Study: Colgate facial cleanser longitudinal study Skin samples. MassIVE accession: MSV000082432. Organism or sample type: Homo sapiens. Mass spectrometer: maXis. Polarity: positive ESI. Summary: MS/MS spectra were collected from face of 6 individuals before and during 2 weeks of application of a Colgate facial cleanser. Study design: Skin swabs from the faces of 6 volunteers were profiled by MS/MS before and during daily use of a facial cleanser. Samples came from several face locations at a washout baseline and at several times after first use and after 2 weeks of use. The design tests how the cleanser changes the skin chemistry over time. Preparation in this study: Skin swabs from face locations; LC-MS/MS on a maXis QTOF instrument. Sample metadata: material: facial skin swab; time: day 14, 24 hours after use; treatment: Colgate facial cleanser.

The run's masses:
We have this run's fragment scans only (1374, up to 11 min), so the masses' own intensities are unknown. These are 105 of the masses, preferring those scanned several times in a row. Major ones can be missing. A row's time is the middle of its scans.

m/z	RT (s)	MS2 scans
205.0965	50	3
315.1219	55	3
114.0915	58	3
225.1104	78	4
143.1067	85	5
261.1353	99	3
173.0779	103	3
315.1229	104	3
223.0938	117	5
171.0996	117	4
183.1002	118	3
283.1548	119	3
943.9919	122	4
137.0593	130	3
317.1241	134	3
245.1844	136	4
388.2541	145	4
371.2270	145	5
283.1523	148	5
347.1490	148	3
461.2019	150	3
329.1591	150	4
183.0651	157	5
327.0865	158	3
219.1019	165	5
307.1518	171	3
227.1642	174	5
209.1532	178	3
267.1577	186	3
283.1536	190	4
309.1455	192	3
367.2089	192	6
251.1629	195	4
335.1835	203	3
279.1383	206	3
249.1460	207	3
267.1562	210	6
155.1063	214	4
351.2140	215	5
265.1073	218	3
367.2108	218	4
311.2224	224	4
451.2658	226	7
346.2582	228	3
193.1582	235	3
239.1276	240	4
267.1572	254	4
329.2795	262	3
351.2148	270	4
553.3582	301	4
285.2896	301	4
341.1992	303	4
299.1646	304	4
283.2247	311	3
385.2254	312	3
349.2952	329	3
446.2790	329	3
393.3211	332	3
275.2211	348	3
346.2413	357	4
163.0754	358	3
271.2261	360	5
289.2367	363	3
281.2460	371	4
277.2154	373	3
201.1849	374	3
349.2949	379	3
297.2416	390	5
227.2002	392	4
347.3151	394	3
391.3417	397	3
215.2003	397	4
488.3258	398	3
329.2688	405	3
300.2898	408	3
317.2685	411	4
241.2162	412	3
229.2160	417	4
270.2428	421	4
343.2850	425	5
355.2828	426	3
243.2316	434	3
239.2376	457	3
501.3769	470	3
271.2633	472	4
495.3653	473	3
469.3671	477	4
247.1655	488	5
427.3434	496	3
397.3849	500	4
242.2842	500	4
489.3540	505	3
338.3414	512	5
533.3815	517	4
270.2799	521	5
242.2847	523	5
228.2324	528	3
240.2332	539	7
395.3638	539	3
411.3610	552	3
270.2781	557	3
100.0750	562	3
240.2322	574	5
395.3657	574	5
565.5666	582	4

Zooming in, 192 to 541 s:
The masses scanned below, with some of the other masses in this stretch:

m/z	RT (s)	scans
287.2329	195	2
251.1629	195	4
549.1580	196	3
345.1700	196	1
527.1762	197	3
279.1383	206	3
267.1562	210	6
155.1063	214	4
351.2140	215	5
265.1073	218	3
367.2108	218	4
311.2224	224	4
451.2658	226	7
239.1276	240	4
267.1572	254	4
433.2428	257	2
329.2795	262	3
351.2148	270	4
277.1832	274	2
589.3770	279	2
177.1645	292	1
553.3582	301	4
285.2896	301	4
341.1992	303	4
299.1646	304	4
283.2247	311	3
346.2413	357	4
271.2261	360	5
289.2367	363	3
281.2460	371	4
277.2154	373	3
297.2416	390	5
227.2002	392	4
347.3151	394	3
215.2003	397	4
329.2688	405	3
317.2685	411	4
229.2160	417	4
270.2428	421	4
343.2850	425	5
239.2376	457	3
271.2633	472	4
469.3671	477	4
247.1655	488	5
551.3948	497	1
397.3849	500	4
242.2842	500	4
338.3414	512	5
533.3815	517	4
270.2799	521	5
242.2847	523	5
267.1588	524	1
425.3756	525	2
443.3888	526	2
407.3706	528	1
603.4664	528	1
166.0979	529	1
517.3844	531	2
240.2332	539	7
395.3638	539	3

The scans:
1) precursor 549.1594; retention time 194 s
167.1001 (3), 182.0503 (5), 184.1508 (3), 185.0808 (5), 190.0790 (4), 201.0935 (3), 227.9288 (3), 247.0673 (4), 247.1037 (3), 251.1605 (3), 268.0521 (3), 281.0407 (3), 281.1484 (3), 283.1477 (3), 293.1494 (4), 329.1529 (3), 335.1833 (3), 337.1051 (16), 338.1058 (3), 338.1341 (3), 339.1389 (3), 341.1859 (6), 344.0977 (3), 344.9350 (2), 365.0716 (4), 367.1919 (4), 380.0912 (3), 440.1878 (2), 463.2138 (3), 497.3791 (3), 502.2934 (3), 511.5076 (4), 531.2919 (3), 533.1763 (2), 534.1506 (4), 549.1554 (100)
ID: Best ion formula, uncertain: C24H30NaO13+. This scan alone may not settle the call. Estimated probability 0.73.
Peaks: m/z 549.1554 C24H30NaO13+ precursor; m/z 365.0716 C13H17O12+; m/z 339.1389 C15H24NaO7+; m/z 337.1051 C18H18NaO5+; m/z 293.1494 C18H22NaO2+; m/z 283.1477 C22H19+; m/z 281.1484 C17H22NaO2+; m/z 281.0407 C14H10NaO5+; m/z 251.1605 C13H24NaO3+; m/z 247.0673 C6H15O10+; m/z 185.0808 C9H13O4+

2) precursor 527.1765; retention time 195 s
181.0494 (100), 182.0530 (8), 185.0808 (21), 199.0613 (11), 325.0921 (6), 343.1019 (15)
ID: Tentatively COc1cc(C(=O)OCC2OC(Oc3cc(OC)c(OC)c(OC)c3)C(O)C(O)C2O)cc(OC)c1O or a related isomer (C24H30O13, [M+H]+). Estimated probability 0.53.
Peaks: m/z 343.1019 C15H19O9+; m/z 325.0921 C15H17O8+; m/z 199.0613 C9H11O5+; m/z 185.0808 C9H13O4+; m/z 181.0494 C9H9O4+
Candidates for C24H30O13 [M+H]+, with the chance of each: COc1cc(C(=O)OCC2OC(Oc3cc(OC)c(OC)c(OC)c3)C(O)C(O)C2O)cc(OC)c1O (0.12); COc1cc(OC)c(OC2OC(COC(=O)c3cc(OC)c(O)c(OC)c3)C(O)C(O)C2O)c(OC)c1 (in silico) (0.04); none of these (0.84)

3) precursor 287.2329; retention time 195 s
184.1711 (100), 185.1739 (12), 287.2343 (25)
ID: Ion formula C15H31N2O3+; adduct and structure open. This scan alone may not settle the call.

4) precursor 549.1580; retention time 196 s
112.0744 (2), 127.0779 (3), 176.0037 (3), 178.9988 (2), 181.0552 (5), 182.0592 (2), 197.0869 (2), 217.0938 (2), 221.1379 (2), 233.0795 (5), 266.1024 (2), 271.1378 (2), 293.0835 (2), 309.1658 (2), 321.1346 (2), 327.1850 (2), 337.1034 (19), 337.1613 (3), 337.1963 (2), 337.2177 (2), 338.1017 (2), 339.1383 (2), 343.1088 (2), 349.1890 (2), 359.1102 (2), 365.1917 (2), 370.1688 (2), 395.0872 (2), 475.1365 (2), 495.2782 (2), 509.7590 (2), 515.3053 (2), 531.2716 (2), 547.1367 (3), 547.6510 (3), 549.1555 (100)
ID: Appears at about the same time as scan 2, and the two masses fit one molecule, C24H30O13, as [M+H]+ there and [M+Na]+ here. The ion is then C24H30NaO13+.

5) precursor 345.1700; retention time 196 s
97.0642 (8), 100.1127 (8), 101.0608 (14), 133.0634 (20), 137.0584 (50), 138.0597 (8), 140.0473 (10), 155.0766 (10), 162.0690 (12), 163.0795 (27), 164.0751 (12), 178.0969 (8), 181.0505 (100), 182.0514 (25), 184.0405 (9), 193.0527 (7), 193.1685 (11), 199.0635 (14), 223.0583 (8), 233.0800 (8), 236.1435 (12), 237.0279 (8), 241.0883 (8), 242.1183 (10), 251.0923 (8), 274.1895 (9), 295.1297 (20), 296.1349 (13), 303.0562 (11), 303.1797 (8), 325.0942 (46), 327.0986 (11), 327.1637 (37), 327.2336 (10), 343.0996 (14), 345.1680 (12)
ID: C20H25O5+; most likely C20H24O5 as [M+H]+. No structure assigned.

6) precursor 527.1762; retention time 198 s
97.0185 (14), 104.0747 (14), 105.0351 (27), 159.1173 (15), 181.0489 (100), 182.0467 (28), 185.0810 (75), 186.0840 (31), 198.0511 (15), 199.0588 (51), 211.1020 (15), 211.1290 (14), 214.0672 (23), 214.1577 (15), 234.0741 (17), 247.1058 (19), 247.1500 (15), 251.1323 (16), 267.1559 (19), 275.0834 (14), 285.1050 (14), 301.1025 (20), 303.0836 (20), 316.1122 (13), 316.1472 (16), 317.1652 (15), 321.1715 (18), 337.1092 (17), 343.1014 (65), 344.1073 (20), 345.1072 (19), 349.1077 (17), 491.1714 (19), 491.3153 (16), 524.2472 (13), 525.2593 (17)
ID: Ion formula C24H31O13+; adduct and structure open. Estimated probability 0.92.
Peaks: m/z 349.1077 C21H17O5+; m/z 343.1014 C15H19O9+; m/z 321.1715 C18H25O5+; m/z 303.0836 C16H15O6+; m/z 199.0588 C9H11O5+; m/z 185.0810 C9H13O4+; m/z 181.0489 C9H9O4+; m/z 159.1173 C12H15+
Candidates for C24H30O13 [M+H]+, with the chance of each: COc1cc(C(=O)OCC2OC(Oc3cc(OC)c(OC)c(OC)c3)C(O)C(O)C2O)cc(OC)c1O (0.10); none of these (0.90)

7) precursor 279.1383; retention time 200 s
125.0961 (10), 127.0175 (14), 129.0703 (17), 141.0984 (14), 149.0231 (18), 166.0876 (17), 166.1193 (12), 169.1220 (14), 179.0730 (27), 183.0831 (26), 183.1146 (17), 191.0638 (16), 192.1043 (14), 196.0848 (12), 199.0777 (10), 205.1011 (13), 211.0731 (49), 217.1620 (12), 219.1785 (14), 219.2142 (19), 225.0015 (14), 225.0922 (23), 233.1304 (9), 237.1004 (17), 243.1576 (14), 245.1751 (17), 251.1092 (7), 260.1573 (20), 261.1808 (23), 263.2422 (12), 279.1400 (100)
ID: Best ion formula, uncertain: C19H19O2+. This scan alone may not settle the call. Some main peaks are unassigned, so the spectrum may be mixed.

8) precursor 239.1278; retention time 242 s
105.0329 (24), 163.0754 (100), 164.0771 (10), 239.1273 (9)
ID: C13H19O4+; most likely C13H18O4 as [M+H]+. No structure assigned. Estimated probability 1.00. Class: Benzene and substituted derivatives.
Peaks: m/z 239.1273 C13H19O4+ precursor; m/z 163.0754 C10H11O2+; m/z 105.0329 C7H5O+

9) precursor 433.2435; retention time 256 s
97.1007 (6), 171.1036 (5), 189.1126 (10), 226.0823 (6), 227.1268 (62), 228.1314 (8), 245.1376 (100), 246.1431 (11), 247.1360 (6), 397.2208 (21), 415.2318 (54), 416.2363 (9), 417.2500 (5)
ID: Best ion formula, uncertain: C21H37O9+.
Peaks: m/z 415.2318 C21H35O8+; m/z 397.2208 C21H33O7+; m/z 245.1376 C12H21O5+; m/z 227.1268 C12H19O4+; m/z 189.1126 C9H17O4+; m/z 97.1007 C7H13+

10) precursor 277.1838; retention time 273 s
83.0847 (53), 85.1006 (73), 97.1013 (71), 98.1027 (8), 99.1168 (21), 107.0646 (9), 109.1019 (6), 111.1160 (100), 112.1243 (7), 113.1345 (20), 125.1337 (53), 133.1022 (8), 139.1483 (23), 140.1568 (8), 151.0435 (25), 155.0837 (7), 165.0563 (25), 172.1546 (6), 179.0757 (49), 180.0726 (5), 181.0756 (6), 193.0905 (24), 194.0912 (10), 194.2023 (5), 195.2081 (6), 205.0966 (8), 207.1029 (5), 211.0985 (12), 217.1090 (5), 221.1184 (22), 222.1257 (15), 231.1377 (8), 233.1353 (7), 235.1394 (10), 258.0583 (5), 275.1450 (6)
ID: Ion formula C14H29O3S+; adduct and structure open. Estimated probability 0.97.
Peaks: m/z 221.1184 C10H21O3S+; m/z 207.1029 C9H19O3S+; m/z 193.0905 C8H17O3S+; m/z 139.1483 C10H19+; m/z 133.1022 C10H13+; m/z 111.1160 C8H15+; m/z 109.1019 C8H13+; m/z 99.1168 C7H15+; m/z 97.1013 C7H13+; m/z 85.1006 C6H13+; m/z 83.0847 C6H11+

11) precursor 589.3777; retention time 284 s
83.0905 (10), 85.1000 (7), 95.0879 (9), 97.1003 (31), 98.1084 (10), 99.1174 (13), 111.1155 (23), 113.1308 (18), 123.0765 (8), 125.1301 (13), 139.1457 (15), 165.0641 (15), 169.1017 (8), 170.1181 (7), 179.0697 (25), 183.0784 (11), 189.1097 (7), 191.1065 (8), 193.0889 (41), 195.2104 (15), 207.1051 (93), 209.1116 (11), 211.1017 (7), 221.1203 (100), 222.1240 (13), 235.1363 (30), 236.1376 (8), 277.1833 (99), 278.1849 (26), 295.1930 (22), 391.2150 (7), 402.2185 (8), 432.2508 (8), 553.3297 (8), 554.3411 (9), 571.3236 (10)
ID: Ion formula C28H61O8S2+; adduct and structure open. Estimated probability 0.96.
Peaks: m/z 295.1930 C14H31O4S+; m/z 277.1833 C14H29O3S+; m/z 235.1363 C11H23O3S+; m/z 221.1203 C10H21O3S+; m/z 207.1051 C9H19O3S+; m/z 195.2104 C14H27+; m/z 193.0889 C8H17O3S+; m/z 191.1065 C12H15O2+; m/z 179.0697 C10H11O3+; m/z 169.1017 C13H13+; m/z 111.1155 C8H15+; m/z 99.1174 C7H15+; m/z 97.1003 C7H13+; m/z 85.1000 C6H13+

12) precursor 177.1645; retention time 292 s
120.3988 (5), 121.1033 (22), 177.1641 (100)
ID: Best ion formula, uncertain: C13H21+. May be an in-source fragment.

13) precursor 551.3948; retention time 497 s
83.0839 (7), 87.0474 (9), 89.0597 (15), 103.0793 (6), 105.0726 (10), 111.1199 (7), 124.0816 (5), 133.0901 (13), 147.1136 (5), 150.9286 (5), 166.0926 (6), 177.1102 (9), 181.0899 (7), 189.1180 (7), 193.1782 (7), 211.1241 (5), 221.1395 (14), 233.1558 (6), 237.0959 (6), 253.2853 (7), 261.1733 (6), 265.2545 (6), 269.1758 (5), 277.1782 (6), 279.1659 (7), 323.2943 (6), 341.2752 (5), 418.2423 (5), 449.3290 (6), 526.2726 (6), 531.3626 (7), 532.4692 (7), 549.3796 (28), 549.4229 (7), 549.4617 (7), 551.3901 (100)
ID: Fragments with one fitting formula: 89.0597 C4H9O2+. Possible markers: 89.0597 (polyethylene glycol unit). No confident formula. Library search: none.

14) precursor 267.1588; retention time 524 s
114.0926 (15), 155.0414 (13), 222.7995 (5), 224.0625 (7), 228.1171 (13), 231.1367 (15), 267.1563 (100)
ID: Best ion formula, uncertain: C15H23O4+.

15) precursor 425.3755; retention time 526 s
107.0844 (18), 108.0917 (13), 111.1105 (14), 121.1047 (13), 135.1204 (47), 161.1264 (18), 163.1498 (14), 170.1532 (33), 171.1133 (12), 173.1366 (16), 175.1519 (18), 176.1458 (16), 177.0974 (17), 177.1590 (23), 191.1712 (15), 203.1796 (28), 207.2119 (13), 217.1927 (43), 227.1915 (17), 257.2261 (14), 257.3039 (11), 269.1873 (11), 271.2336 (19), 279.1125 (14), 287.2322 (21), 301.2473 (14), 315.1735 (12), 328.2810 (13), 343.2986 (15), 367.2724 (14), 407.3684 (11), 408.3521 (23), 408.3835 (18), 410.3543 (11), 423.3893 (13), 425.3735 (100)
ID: Best ion formula, uncertain: C30H49O+. Some main peaks are unassigned, so the spectrum may be mixed.

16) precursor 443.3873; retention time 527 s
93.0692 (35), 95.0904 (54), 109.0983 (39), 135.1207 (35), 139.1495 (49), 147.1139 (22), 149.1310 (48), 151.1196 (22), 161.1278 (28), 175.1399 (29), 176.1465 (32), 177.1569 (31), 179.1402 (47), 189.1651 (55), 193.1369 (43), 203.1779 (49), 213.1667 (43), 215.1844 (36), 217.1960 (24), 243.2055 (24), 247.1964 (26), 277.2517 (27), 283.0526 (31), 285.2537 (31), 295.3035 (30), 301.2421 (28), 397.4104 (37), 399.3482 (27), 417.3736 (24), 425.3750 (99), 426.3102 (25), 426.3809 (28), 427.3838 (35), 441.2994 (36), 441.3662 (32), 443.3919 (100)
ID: Mass differences fit H2O to 425.3750. No confident formula. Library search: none.

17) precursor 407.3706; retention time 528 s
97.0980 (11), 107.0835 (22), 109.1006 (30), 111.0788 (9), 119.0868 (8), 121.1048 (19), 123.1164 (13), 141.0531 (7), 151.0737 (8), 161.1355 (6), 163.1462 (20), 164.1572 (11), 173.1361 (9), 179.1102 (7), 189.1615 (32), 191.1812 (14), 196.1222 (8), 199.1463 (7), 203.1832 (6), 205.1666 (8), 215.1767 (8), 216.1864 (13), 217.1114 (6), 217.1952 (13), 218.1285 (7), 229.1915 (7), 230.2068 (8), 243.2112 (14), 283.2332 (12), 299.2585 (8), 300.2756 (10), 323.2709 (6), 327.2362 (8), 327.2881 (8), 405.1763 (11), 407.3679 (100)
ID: Fragments with one fitting formula: 123.1164 C9H15+, 109.1006 C8H13+. No confident formula. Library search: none.

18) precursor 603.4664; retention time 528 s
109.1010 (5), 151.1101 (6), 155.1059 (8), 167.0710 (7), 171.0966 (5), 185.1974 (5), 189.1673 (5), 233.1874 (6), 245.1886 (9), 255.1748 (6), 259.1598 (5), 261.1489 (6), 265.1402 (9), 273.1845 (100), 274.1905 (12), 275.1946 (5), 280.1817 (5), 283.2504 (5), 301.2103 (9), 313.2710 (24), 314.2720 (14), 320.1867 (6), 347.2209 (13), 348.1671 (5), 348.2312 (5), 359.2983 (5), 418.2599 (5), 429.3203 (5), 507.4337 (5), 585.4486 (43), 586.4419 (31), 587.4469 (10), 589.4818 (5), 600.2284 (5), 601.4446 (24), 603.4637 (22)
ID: Best ion formula, uncertain: C37H63O6+. This scan alone may not settle the call. Estimated probability 0.71.
Peaks: m/z 603.4637 C37H63O6+ precursor; m/z 585.4486 C37H61O5+; m/z 429.3203 C24H45O6+; m/z 347.2209 C21H31O4+; m/z 313.2710 C19H37O3+; m/z 273.1845 C18H25O2+; m/z 261.1489 C16H21O3+; m/z 255.1748 C18H23O+; m/z 245.1886 C17H25O+; m/z 167.0710 C9H11O3+; m/z 155.1059 C9H15O2+; m/z 109.1010 C8H13+

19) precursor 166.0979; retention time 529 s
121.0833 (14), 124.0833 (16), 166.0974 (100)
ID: Best ion formula, uncertain: C8H12N3O+. This scan alone may not settle the call.

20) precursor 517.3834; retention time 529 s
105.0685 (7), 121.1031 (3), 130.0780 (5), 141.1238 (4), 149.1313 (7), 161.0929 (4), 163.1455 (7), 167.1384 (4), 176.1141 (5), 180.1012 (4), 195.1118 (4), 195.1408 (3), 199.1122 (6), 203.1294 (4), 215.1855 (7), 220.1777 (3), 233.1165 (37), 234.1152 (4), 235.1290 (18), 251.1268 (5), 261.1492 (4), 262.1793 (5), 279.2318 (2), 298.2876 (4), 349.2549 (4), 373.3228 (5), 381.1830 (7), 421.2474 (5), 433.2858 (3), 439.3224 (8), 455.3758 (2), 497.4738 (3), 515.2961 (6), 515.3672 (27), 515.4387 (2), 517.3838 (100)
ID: Best ion formula, uncertain: C30H54NaO5+. This scan alone may not settle the call.

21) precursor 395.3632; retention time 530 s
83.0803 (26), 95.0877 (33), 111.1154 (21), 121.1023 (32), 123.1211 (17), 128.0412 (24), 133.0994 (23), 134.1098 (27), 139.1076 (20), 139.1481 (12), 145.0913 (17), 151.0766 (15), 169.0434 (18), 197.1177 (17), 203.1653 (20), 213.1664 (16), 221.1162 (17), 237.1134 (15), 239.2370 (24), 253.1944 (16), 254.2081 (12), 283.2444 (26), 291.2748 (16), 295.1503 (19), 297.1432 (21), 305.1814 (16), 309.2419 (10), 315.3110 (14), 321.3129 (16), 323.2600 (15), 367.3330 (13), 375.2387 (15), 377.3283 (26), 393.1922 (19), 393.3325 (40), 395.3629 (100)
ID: Best ion formula, uncertain: C29H47+. This scan alone may not settle the call. Some main peaks are unassigned, so the spectrum may be mixed.

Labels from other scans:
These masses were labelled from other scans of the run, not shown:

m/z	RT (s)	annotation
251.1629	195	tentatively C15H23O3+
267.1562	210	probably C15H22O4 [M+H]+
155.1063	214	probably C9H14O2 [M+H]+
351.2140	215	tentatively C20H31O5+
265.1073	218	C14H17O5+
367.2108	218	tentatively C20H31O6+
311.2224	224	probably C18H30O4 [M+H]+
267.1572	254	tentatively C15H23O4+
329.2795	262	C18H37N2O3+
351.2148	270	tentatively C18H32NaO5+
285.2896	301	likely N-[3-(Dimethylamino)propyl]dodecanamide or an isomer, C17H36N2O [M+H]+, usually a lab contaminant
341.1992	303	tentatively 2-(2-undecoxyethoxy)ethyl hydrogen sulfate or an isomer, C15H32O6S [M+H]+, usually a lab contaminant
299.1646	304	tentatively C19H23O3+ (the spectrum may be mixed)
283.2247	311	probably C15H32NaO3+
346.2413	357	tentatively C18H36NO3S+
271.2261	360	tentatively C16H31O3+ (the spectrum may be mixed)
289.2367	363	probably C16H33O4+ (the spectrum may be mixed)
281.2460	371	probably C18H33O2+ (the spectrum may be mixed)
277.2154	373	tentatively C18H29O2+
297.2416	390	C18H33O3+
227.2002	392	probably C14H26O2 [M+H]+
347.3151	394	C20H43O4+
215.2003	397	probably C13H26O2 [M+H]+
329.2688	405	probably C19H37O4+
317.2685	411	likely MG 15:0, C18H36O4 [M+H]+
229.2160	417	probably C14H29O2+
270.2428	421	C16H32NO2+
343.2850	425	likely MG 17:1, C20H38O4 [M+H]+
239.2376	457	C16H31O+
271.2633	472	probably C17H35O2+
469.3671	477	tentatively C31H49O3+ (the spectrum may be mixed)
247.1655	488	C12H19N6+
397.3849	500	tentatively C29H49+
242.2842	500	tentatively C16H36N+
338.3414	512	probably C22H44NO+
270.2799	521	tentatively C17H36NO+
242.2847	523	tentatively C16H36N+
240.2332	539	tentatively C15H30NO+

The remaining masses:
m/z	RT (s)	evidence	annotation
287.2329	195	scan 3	probably C15H31N2O3+
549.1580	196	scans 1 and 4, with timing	probably [M+Na]+ of the molecule that gives 527.1762 (C24H30O13)
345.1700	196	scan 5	probably C20H24O5 [M+H]+
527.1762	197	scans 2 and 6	tentatively COc1cc(C(=O)OCC2OC(Oc3cc(OC)c(OC)c(OC)c3)C(O)C(O)C2O)cc(OC)c1O or an isomer, C24H30O13 [M+H]+
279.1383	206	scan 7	tentatively C19H19O2+ (the spectrum may be mixed)
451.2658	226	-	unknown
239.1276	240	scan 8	probably C13H18O4 [M+H]+
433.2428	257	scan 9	tentatively C21H37O9+
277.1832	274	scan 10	C14H29O3S+
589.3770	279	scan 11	C28H61O8S2+
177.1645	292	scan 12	tentatively C13H21+
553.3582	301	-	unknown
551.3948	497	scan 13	unknown
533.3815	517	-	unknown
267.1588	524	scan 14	tentatively C15H23O4+
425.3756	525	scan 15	tentatively C30H49O+ (the spectrum may be mixed)
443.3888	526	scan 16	unknown
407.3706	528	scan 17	unknown
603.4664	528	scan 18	tentatively C37H63O6+
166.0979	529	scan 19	tentatively C8H12N3O+
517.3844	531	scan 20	tentatively C30H54NaO5+
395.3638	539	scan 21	tentatively C29H47+ (the spectrum may be mixed)

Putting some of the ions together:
- At 197 s, 2 masses probably come from one molecule, tentatively COc1cc(C(=O)OCC2OC(Oc3cc(OC)c(OC)c(OC)c3)C(O)C(O)C2O)cc(OC)c1O or an isomer (C24H30O13): 527.1762 [M+H]+ and 549.1580 [M+Na]+.